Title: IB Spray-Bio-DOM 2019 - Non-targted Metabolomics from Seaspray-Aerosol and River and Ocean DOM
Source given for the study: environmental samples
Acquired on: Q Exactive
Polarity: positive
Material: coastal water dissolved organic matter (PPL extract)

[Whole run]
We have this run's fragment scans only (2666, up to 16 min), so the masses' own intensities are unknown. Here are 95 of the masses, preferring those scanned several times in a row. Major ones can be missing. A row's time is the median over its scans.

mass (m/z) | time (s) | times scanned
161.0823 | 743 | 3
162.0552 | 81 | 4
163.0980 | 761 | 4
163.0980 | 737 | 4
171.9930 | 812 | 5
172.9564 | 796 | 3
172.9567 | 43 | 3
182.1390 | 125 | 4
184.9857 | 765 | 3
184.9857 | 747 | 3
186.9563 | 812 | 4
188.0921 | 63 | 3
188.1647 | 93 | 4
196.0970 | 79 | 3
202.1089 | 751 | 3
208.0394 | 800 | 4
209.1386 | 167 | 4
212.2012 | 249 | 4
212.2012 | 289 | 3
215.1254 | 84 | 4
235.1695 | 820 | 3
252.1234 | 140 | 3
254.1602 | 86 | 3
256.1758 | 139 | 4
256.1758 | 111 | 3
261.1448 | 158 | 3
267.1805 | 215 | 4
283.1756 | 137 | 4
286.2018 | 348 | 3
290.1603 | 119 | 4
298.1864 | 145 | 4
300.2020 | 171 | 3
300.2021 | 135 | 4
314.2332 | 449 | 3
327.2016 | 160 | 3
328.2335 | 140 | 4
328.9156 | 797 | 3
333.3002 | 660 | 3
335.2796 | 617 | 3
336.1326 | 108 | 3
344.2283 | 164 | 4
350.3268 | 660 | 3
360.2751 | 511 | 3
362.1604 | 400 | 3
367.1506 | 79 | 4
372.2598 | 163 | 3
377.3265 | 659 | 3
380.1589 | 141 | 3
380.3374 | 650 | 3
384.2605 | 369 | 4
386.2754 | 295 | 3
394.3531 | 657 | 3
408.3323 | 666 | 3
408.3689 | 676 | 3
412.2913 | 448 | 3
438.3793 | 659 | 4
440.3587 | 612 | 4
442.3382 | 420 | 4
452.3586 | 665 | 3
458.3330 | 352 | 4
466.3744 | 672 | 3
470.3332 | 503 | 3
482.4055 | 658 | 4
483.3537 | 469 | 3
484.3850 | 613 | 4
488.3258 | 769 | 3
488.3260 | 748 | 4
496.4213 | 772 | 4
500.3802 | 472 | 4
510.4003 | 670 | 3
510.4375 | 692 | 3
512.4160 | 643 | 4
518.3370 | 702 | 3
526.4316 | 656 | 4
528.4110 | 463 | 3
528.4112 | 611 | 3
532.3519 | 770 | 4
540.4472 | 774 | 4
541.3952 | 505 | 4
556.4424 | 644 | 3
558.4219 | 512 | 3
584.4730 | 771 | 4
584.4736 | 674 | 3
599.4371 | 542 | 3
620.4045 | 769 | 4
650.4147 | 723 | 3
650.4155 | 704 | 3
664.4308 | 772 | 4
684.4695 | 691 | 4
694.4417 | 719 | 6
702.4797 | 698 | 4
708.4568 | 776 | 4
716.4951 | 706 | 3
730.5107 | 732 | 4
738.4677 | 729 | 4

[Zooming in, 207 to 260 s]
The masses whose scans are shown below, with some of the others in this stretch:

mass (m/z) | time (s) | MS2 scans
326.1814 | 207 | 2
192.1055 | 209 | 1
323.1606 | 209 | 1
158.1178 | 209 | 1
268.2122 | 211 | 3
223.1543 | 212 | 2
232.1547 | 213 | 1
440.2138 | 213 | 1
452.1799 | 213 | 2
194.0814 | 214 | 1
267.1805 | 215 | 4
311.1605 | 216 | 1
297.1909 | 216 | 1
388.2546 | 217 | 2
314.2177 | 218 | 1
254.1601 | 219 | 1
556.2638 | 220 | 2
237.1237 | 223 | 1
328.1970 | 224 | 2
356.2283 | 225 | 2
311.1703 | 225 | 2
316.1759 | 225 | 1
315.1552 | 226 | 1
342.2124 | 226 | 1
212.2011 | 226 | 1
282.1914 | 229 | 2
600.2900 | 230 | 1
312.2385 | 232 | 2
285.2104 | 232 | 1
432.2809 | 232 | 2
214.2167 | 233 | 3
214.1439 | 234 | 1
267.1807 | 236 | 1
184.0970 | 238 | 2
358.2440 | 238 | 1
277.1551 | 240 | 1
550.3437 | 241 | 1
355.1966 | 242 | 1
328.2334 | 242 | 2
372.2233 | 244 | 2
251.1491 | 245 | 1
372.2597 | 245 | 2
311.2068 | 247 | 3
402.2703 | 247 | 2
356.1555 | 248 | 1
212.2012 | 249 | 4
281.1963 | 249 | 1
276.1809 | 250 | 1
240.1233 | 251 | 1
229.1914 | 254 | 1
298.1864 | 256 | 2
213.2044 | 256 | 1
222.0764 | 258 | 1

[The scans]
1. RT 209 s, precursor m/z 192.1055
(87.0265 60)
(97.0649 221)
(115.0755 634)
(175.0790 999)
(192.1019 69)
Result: Composition C8H18NO2S+; not identified further.
Peaks: m/z 87.0265 C4H7S+ (C4H11NO2 lost) | m/z 97.0649 C6H9O+ | m/z 115.0755 C6H11O2+ (C2H7NS lost) | m/z 175.0790 C8H15O2S+ (NH3 lost)

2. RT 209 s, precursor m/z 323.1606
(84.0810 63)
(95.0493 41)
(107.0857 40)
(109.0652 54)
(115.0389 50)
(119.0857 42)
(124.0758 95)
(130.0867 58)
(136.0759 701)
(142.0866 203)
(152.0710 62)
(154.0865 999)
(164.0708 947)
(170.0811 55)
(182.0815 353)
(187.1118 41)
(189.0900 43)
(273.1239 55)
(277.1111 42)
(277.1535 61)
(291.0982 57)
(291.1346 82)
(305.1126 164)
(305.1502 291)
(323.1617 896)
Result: Composition C16H23N2O5+; not identified further.
Peaks: m/z 84.0810 C5H10N+ | m/z 95.0493 C6H7O+ | m/z 107.0857 C8H11+ | m/z 109.0652 C7H9O+ | m/z 115.0389 C5H7O3+ | m/z 119.0857 C9H11+ | m/z 124.0758 C7H10NO+ (C9H13NO4 lost) | m/z 130.0867 C6H12NO2+ (C10H11NO3 lost) | m/z 136.0759 C8H10NO+ (C8H13NO4 lost) | m/z 142.0866 C7H12NO2+ (C9H11NO3 lost) | m/z 152.0710 C8H10NO2+ (C8H13NO3 lost) | m/z 154.0865 C8H12NO2+ (C8H11NO3 lost) | m/z 164.0708 C9H10NO2+ (C7H13NO3 lost) | m/z 170.0811 C8H12NO3+ (C8H11NO2 lost) | m/z 182.0815 C9H12NO3+ (C7H11NO2 lost) | m/z 187.1118 C13H15O+ (C3H8N2O4 lost) | m/z 273.1239 C15H17N2O3+ | m/z 291.1346 C15H19N2O4+ (CH4O lost) | m/z 305.1502 C16H21N2O4+ (H2O lost) | m/z 323.1617 C16H23N2O5+ precursor

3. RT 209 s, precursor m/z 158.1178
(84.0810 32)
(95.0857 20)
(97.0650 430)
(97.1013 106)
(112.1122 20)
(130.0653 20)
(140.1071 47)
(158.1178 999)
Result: Likely formula C8H15NO2 ([M+H]+, ion C8H16NO2+).
Peaks: m/z 84.0810 C5H10N+ (C3H6O2 lost) | m/z 95.0857 C7H11+ (CH5NO2 lost) | m/z 97.0650 C6H9O+ (C2H7NO lost) | m/z 97.1013 C7H13+ (CH3NO2 lost) | m/z 112.1122 C7H14N+ (CH2O2 lost) | m/z 140.1071 C8H14NO+ (H2O lost) | m/z 158.1178 C8H16NO2+ precursor

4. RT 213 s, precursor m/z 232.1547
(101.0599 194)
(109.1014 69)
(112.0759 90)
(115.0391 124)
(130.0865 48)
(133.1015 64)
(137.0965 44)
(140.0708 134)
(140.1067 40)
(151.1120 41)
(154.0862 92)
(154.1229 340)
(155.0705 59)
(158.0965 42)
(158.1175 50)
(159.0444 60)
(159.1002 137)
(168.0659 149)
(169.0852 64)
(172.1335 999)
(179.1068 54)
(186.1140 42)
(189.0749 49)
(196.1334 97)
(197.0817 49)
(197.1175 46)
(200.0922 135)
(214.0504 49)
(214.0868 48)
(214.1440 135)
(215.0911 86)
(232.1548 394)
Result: Composition C11H22NO4+; not identified further.
Peaks: m/z 101.0599 C5H9O2+ (C6H13NO2 lost) | m/z 109.1014 C8H13+ (C3H9NO4 lost) | m/z 112.0759 C6H10NO+ (C5H12O3 lost) | m/z 115.0391 C5H7O3+ (C6H15NO lost) | m/z 130.0865 C6H12NO2+ (C5H10O2 lost) | m/z 133.1015 C10H13+ | m/z 137.0965 C9H13O+ | m/z 140.1067 C8H14NO+ (C3H8O3 lost) | m/z 151.1120 C10H15O+ | m/z 154.0862 C8H12NO2+ | m/z 154.1229 C9H16NO+ (C2H6O3 lost) | m/z 155.0705 C8H11O3+ | m/z 158.1175 C8H16NO2+ (C3H6O2 lost) | m/z 169.0852 C9H13O3+ | m/z 172.1335 C9H18NO2+ (C2H4O2 lost) | m/z 179.1068 C11H15O2+ (2 H2O + NH3 lost) | m/z 196.1334 C11H18NO2+ (2 H2O lost) | m/z 197.1175 C11H17O3+ (H2O + NH3 lost) | m/z 214.1440 C11H20NO3+ (H2O lost) | m/z 232.1548 C11H22NO4+ precursor

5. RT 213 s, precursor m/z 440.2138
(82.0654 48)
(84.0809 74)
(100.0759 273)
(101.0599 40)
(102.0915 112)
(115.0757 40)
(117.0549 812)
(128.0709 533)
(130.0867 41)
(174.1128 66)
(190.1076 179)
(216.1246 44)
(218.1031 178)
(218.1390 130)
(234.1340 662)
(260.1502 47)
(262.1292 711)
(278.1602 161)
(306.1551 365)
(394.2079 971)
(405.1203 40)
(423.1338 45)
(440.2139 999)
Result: Likely formula C18H33NO11 ([M+H]+, ion C18H34NO11+). Class: Carboxylic acids and derivatives.
Peaks: m/z 82.0654 C5H8N+ | m/z 84.0809 C5H10N+ | m/z 100.0759 C5H10NO+ | m/z 101.0599 C5H9O2+ | m/z 102.0915 C5H12NO+ | m/z 115.0757 C6H11O2+ | m/z 117.0549 C5H9O3+ | m/z 128.0709 C6H10NO2+ | m/z 130.0867 C6H12NO2+ | m/z 174.1128 C8H16NO3+ | m/z 190.1076 C8H16NO4+ | m/z 218.1031 C9H16NO5+ | m/z 218.1390 C10H20NO4+ | m/z 234.1340 C10H20NO5+ | m/z 260.1502 C12H22NO5+ (C6H12O6 lost) | m/z 262.1292 C11H20NO6+ (C7H14O5 lost) | m/z 278.1602 C12H24NO6+ (C6H10O5 lost) | m/z 306.1551 C13H24NO7+ (C5H10O4 lost) | m/z 394.2079 C17H32NO9+ (CH2O2 lost) | m/z 440.2139 C18H34NO11+ precursor

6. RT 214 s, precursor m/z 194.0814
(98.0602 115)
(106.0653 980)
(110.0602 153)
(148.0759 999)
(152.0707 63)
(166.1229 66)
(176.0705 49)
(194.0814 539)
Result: Composition C10H12NO3+; not identified further. Class: Benzene and substituted derivatives.
Peaks: m/z 98.0602 C5H8NO+ (C5H4O2 lost) | m/z 106.0653 C7H8N+ (C3H4O3 lost) | m/z 110.0602 C6H8NO+ (C4H4O2 lost) | m/z 148.0759 C9H10NO+ (CH2O2 lost) | m/z 152.0707 C8H10NO2+ (C2H2O lost) | m/z 176.0705 C10H10NO2+ (H2O lost) | m/z 194.0814 C10H12NO3+ precursor

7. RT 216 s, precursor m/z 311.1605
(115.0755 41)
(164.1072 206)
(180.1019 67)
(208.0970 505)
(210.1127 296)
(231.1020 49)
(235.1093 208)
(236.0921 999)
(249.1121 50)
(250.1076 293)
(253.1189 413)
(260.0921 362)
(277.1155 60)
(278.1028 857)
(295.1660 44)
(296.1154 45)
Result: Best ion formula, uncertain: C15H23N2O5+. This ion alone may not settle the call.
Peaks: m/z 115.0755 C6H11O2+ (C9H12N2O3 lost) | m/z 164.1072 C10H14NO+ (C5H9NO4 lost) | m/z 180.1019 C10H14NO2+ (C5H9NO3 lost) | m/z 208.0970 C11H14NO3+ (C4H9NO2 lost) | m/z 210.1127 C11H16NO3+ (C4H7NO2 lost) | m/z 231.1020 C14H15O3+ | m/z 236.0921 C12H14NO4+ (C3H9NO lost) | m/z 249.1121 C14H17O4+ (CH6N2O lost) | m/z 250.1076 C13H16NO4+ (C2H7NO lost) | m/z 253.1189 C12H17N2O4+ (C3H6O lost)

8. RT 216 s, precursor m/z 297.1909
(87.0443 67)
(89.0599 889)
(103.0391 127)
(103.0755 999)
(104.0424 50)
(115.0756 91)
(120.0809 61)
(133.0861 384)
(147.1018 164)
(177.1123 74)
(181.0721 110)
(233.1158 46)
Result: Likely formula C13H28O7 ([M+H]+, ion C13H29O7+).
Possible structures for C13H28O7 [M+H]+ (probability): hexaethylene glycol monomethyl ether, COCCOCCOCCOCCOCCOCCO: 0.46 | none of these: 0.54
Peaks: m/z 87.0443 C4H7O2+ | m/z 89.0599 C4H9O2+ | m/z 103.0391 C4H7O3+ | m/z 103.0755 C5H11O2+ (C8H18O5 lost) | m/z 115.0756 C6H11O2+ | m/z 133.0861 C6H13O3+ (C7H16O4 lost) | m/z 147.1018 C7H15O3+ (C6H14O4 lost) | m/z 177.1123 C8H17O4+ (C5H12O3 lost)

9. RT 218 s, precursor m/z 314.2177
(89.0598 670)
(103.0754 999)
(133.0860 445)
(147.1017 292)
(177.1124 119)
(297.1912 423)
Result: Comes out with scan 8, and together they fit one molecule, C13H28O7, as [M+H]+ there and [M+NH4]+ here. [M+NH4]+ of C13H28O7, probably hexaethylene glycol monomethyl ether, COCCOCCOCCOCCOCCOCCO. Class: Organooxygen compounds.
Possible structures for C13H28O7 [M+NH4]+ (probability): hexaethylene glycol monomethyl ether, COCCOCCOCCOCCOCCOCCO: 0.80 | none of these: 0.20
Peaks: m/z 89.0598 C4H9O2+ | m/z 103.0754 C5H11O2+ from *CCOCCOC | m/z 133.0860 C6H13O3+ | m/z 147.1017 C7H15O3+ from *CCOCCOCCOC | m/z 297.1912 C13H29O7+ (NH3 lost)

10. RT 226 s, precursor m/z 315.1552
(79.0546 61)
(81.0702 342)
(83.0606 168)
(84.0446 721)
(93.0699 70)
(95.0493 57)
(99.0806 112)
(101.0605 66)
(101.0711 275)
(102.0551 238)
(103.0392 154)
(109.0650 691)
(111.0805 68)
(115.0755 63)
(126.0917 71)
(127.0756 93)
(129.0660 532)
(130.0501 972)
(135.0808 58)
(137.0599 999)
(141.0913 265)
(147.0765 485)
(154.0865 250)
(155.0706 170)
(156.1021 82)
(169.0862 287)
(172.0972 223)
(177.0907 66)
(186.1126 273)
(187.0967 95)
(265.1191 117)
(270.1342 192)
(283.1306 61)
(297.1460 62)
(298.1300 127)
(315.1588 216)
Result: Likely formula C14H22N2O6 ([M+H]+, ion C14H23N2O6+). Class: Carboxylic acids and derivatives.
Peaks: m/z 79.0546 C6H7+ | m/z 81.0702 C6H9+ | m/z 83.0606 C4H7N2+ | m/z 84.0446 C4H6NO+ | m/z 93.0699 C7H9+ | m/z 95.0493 C6H7O+ | m/z 99.0806 C6H11O+ | m/z 101.0605 C5H9O2+ | m/z 101.0711 C4H9N2O+ | m/z 102.0551 C4H8NO2+ | m/z 103.0392 C4H7O3+ | m/z 109.0650 C7H9O+ | m/z 111.0805 C7H11O+ | m/z 115.0755 C6H11O2+ | m/z 126.0917 C7H12NO+ (C7H11NO5 lost) | m/z 127.0756 C7H11O2+ (C7H12N2O4 lost) | m/z 129.0660 C5H9N2O2+ (C9H14O4 lost) | m/z 130.0501 C5H8NO3+ (C9H15NO3 lost) | m/z 135.0808 C9H11O+ (C5H12N2O5 lost) | m/z 137.0599 C8H9O2+ (C6H14N2O4 lost) | m/z 141.0913 C8H13O2+ (C6H10N2O4 lost) | m/z 147.0765 C5H11N2O3+ (C9H12O3 lost) | m/z 154.0865 C8H12NO2+ (C6H11NO4 lost) | m/z 155.0706 C8H11O3+ (C6H12N2O3 lost) | m/z 156.1021 C8H14NO2+ (C6H9NO4 lost) | m/z 169.0862 C9H13O3+ (C5H10N2O3 lost) | m/z 172.0972 C8H14NO3+ (C6H9NO3 lost) | m/z 177.0907 C11H13O2+ (C3H10N2O4 lost) | m/z 186.1126 C9H16NO3+ (C5H7NO3 lost) | m/z 187.0967 C9H15O4+ (C5H8N2O2 lost) | m/z 265.1191 C13H17N2O4+ | m/z 270.1342 C13H20NO5+ (CH3NO lost) | m/z 297.1460 C14H21N2O5+ (H2O lost) | m/z 315.1588 C14H23N2O6+ precursor

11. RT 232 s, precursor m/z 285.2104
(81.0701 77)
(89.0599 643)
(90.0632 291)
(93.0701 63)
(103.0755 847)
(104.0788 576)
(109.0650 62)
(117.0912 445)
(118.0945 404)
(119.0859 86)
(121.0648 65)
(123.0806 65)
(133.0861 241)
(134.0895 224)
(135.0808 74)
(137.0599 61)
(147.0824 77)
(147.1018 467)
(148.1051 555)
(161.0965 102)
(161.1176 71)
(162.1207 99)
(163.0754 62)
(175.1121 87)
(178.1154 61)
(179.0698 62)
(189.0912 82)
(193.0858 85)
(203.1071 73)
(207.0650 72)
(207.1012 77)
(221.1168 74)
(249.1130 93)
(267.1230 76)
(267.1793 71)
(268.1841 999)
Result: Composition C12H30NO6+; not identified further. What was isolated is the M+1 isotope of that ion.

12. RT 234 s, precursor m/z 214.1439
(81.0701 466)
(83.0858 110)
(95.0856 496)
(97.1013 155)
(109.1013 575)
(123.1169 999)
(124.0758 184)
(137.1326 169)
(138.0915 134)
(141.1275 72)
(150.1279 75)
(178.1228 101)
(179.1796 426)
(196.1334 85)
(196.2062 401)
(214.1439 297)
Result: Likely formula C11H19NO3 ([M+H]+, ion C11H20NO3+).
Peaks: m/z 81.0701 C6H9+ (C5H11NO3 lost) | m/z 83.0858 C6H11+ (C5H9NO3 lost) | m/z 95.0856 C7H11+ (C4H9NO3 lost) | m/z 97.1013 C7H13+ (C4H7NO3 lost) | m/z 109.1013 C8H13+ (C3H7NO3 lost) | m/z 123.1169 C9H15+ (C2H5NO3 lost) | m/z 124.0758 C7H10NO+ (C4H10O2 lost) | m/z 137.1326 C10H17+ (CH3NO3 lost) | m/z 138.0915 C8H12NO+ (C3H8O2 lost) | m/z 141.1275 C9H17O+ (C2H3NO2 lost) | m/z 150.1279 C10H16N+ (CH2O2 + H2O lost) | m/z 178.1228 C11H16NO+ (2 H2O lost) | m/z 196.1334 C11H18NO2+ (H2O lost) | m/z 214.1439 C11H20NO3+ precursor

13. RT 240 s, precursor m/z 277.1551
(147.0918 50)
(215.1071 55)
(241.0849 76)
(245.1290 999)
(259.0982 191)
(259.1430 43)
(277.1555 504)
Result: Composition C15H21N2O3+; not identified further. This ion alone may not settle the call.
Peaks: m/z 147.0918 C9H11N2+ (C6H10O3 lost) | m/z 215.1071 C14H15O2+ (CH6N2O lost) | m/z 245.1290 C14H17N2O2+ (CH4O lost) | m/z 277.1555 C15H21N2O3+ precursor

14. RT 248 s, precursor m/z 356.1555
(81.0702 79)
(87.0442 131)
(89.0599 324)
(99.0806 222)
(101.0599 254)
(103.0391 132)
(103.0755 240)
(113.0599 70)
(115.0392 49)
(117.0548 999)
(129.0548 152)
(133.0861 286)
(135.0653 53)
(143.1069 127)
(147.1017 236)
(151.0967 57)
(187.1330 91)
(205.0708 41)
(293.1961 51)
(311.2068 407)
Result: Likely formula C13H22O10 ([M+NH4]+, ion C13H26NO10+).
Peaks: m/z 81.0702 C6H9+ | m/z 87.0442 C4H7O2+ | m/z 89.0599 C4H9O2+ | m/z 99.0806 C6H11O+ | m/z 101.0599 C5H9O2+ | m/z 103.0391 C4H7O3+ | m/z 103.0755 C5H11O2+ | m/z 113.0599 C6H9O2+ | m/z 115.0392 C5H7O3+ | m/z 117.0548 C5H9O3+ | m/z 129.0548 C6H9O3+ | m/z 133.0861 C6H13O3+ | m/z 135.0653 C5H11O4+ | m/z 143.1069 C8H15O2+ | m/z 147.1017 C7H15O3+ | m/z 151.0967 C6H15O4+ | m/z 187.1330 C10H19O3+ (C3H7NO7 lost) | m/z 205.0708 C8H13O6+ (C5H13NO4 lost)

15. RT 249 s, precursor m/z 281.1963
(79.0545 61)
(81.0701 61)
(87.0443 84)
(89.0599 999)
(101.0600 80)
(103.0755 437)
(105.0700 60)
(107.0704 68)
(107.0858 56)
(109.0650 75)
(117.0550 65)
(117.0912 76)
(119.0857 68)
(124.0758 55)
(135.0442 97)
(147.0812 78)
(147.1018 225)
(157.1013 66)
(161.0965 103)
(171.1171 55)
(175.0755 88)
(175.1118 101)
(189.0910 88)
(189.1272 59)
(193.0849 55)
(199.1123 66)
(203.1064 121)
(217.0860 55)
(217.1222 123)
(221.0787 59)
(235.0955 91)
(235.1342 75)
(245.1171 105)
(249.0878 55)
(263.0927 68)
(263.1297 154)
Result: Likely formula C13H28O6 ([M+H]+, ion C13H29O6+). Class: Organooxygen compounds.
Peaks: m/z 79.0545 C6H7+ | m/z 81.0701 C6H9+ | m/z 87.0443 C4H7O2+ | m/z 89.0599 C4H9O2+ (C9H20O4 lost) | m/z 101.0600 C5H9O2+ | m/z 103.0755 C5H11O2+ (C8H18O4 lost) | m/z 105.0700 C8H9+ | m/z 107.0704 C4H11O3+ (C9H18O3 lost) | m/z 107.0858 C8H11+ | m/z 109.0650 C7H9O+ | m/z 117.0550 C5H9O3+ | m/z 117.0912 C6H13O2+ (C7H16O4 lost) | m/z 119.0857 C9H11+ | m/z 147.0812 C10H11O+ | m/z 147.1018 C7H15O3+ (C6H14O3 lost)

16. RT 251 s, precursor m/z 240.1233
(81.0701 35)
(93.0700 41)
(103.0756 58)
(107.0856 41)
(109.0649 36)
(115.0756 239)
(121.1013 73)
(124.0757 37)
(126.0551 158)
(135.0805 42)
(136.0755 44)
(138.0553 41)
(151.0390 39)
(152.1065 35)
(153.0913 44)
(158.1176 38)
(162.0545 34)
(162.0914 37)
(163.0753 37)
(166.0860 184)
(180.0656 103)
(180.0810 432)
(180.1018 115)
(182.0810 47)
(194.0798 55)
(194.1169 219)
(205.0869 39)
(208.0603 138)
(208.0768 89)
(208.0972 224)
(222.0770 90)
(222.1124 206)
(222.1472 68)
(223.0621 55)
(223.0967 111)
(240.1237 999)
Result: Composition C12H18NO4+; not identified further.
Peaks: m/z 81.0701 C6H9+ (C6H9NO4 lost) | m/z 93.0700 C7H9+ (C5H9NO4 lost) | m/z 103.0756 C5H11O2+ (C7H7NO2 lost) | m/z 107.0856 C8H11+ (C4H7NO4 lost) | m/z 109.0649 C7H9O+ (C5H9NO3 lost) | m/z 115.0756 C6H11O2+ (C6H7NO2 lost) | m/z 121.1013 C9H13+ (C3H5NO4 lost) | m/z 124.0757 C7H10NO+ (C5H8O3 lost) | m/z 126.0551 C6H8NO2+ (C6H10O2 lost) | m/z 135.0805 C9H11O+ (C3H7NO3 lost) | m/z 136.0755 C8H10NO+ (C4H8O3 lost) | m/z 138.0553 C7H8NO2+ (C5H10O2 lost) | m/z 151.0390 C8H7O3+ (C4H11NO lost) | m/z 152.1065 C9H14NO+ (C3H4O3 lost) | m/z 153.0913 C9H13O2+ (C3H5NO2 lost) | m/z 158.1176 C8H16NO2+ (C4H2O2 lost) | m/z 162.0545 C9H8NO2+ | m/z 162.0914 C10H12NO+ (C2H6O3 lost) | m/z 163.0753 C10H11O2+ (C2H7NO2 lost) | m/z 166.0860 C9H12NO2+ (C3H6O2 lost) | m/z 180.0656 C9H10NO3+ (C3H8O lost) | m/z 180.1018 C10H14NO2+ (C2H4O2 lost) | m/z 182.0810 C9H12NO3+ (C3H6O lost) | m/z 194.1169 C11H16NO2+ (CH2O2 lost) | m/z 205.0869 C12H13O3+ (H2O + NH3 lost) | m/z 208.0972 C11H14NO3+ (CH4O lost) | m/z 222.1124 C12H16NO3+ (H2O lost) | m/z 223.0967 C12H15O4+ (NH3 lost) | m/z 240.1237 C12H18NO4+ precursor

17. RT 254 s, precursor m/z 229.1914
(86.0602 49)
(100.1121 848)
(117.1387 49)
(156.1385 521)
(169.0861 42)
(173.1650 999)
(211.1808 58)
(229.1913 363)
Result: Composition C12H25N2O2+; not identified further. Class: Carboxylic acids and derivatives.
Peaks: m/z 86.0602 C4H8NO+ (C8H17NO lost) | m/z 100.1121 C6H14N+ (C6H11NO2 lost) | m/z 117.1387 C6H17N2+ (C6H8O2 lost) | m/z 156.1385 C9H18NO+ (C3H7NO lost) | m/z 173.1650 C9H21N2O+ (C3H4O lost) | m/z 211.1808 C12H23N2O+ (H2O lost) | m/z 229.1913 C12H25N2O2+ precursor

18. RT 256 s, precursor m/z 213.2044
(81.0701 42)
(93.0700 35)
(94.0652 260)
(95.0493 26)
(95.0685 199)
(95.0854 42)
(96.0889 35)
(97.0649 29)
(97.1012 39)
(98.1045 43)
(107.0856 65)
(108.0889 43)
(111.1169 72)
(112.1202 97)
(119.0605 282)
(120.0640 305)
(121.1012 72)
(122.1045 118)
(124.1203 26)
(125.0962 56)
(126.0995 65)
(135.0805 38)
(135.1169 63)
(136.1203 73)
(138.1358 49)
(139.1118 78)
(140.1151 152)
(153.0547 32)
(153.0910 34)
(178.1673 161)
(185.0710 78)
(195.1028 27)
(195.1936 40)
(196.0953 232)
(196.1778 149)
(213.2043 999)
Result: Best ion formula, uncertain: C13H26NO+. What was isolated is the M+1 isotope of that ion.

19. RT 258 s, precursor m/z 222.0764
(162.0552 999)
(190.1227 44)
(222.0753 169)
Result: Likely formula C11H11NO4 ([M+H]+, ion C11H12NO4+).
Peaks: m/z 162.0552 C9H8NO2+ (C2H4O2 lost) | m/z 222.0753 C11H12NO4+ precursor

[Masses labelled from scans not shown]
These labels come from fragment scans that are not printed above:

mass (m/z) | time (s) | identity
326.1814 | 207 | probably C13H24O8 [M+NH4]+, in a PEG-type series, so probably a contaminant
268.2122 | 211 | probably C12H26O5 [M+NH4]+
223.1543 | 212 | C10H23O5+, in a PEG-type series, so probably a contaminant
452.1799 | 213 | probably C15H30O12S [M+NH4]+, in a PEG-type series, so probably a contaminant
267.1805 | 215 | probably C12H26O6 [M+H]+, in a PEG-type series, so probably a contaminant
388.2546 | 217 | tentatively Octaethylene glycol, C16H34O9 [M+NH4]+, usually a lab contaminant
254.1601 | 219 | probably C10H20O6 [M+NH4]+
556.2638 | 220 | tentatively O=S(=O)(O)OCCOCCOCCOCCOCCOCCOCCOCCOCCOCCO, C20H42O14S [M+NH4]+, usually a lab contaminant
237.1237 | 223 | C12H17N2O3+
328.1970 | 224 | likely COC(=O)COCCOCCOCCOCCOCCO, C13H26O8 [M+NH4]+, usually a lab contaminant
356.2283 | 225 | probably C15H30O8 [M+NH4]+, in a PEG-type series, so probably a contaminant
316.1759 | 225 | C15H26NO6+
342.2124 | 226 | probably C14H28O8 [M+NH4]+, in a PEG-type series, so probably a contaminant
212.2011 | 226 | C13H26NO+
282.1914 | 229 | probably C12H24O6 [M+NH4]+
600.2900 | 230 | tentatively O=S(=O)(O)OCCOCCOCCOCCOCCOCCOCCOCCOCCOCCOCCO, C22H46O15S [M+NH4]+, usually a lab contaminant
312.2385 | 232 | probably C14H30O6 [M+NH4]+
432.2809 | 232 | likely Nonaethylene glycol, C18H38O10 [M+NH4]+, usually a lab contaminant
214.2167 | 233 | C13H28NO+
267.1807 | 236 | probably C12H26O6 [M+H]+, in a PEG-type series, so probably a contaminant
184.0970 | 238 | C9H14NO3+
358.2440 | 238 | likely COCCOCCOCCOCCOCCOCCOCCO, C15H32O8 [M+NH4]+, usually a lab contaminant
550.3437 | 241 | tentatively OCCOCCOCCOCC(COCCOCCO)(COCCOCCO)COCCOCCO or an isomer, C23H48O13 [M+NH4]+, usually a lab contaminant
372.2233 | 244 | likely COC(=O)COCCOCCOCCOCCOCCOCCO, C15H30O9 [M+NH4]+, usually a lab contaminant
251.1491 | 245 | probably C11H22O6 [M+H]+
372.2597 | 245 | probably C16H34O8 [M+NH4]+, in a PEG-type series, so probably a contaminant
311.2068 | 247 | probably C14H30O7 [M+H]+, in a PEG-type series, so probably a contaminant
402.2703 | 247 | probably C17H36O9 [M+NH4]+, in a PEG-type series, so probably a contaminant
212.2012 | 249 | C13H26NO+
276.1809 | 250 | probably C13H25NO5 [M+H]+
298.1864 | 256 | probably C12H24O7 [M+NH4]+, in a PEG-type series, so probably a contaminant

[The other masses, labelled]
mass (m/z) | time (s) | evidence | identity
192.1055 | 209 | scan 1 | C8H18NO2S+
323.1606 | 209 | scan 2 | C16H23N2O5+
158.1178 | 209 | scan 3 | probably C8H15NO2 [M+H]+
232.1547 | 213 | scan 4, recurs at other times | C11H22NO4+ (perhaps background, or a peak's tail)
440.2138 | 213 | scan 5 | probably C18H33NO11 [M+H]+
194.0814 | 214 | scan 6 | C10H12NO3+
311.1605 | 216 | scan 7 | tentatively C15H23N2O5+
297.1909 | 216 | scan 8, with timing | probably [M+H]+ of the molecule that gives 314.2177 (likely hexaethylene glycol monomethyl ether), usually a lab contaminant
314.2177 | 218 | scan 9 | likely hexaethylene glycol monomethyl ether, C13H28O7 [M+NH4]+, usually a lab contaminant
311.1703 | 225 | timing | probably [M+H]+ of the molecule that gives 328.1970 (likely COC(=O)COCCOCCOCCOCCOCCO), usually a lab contaminant
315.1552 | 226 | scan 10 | probably C14H22N2O6 [M+H]+
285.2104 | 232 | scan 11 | perhaps an isotope peak of C12H30NO6+
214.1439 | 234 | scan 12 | probably C11H19NO3 [M+H]+
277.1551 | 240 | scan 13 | probably C15H21N2O3+
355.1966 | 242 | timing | probably [M+H]+ of the molecule that gives 372.2233 (likely COC(=O)COCCOCCOCCOCCOCCOCCO), usually a lab contaminant
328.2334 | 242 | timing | probably [M+NH4]+ of the molecule that gives 311.2068 (C14H30O7), in a PEG-type series, so probably a contaminant
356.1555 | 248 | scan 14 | probably C13H22O10 [M+NH4]+
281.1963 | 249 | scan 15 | probably C13H28O6 [M+H]+
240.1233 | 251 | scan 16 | C12H18NO4+
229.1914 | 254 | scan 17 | C12H25N2O2+
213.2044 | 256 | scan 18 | perhaps an isotope peak of C13H26NO+
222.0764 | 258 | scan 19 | probably C11H11NO4 [M+H]+

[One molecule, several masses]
- At 218 s, 2 masses probably come from one molecule, likely hexaethylene glycol monomethyl ether (C13H28O7), usually a lab contaminant: 314.2177 [M+NH4]+ and 297.1909 [M+H]+.
- At 224 s, 2 masses probably come from one molecule, likely COC(=O)COCCOCCOCCOCCOCCO (C13H26O8), usually a lab contaminant: 328.1970 [M+NH4]+ and 311.1703 [M+H]+.
- At 244 s, 2 masses probably come from one molecule, likely COC(=O)COCCOCCOCCOCCOCCOCCO (C15H30O9), usually a lab contaminant: 372.2233 [M+NH4]+ and 355.1966 [M+H]+.
- At 247 s, 2 masses probably come from one molecule, C14H30O7, in a PEG-type series, so probably a contaminant: 311.2068 [M+H]+ and 328.2334 [M+NH4]+.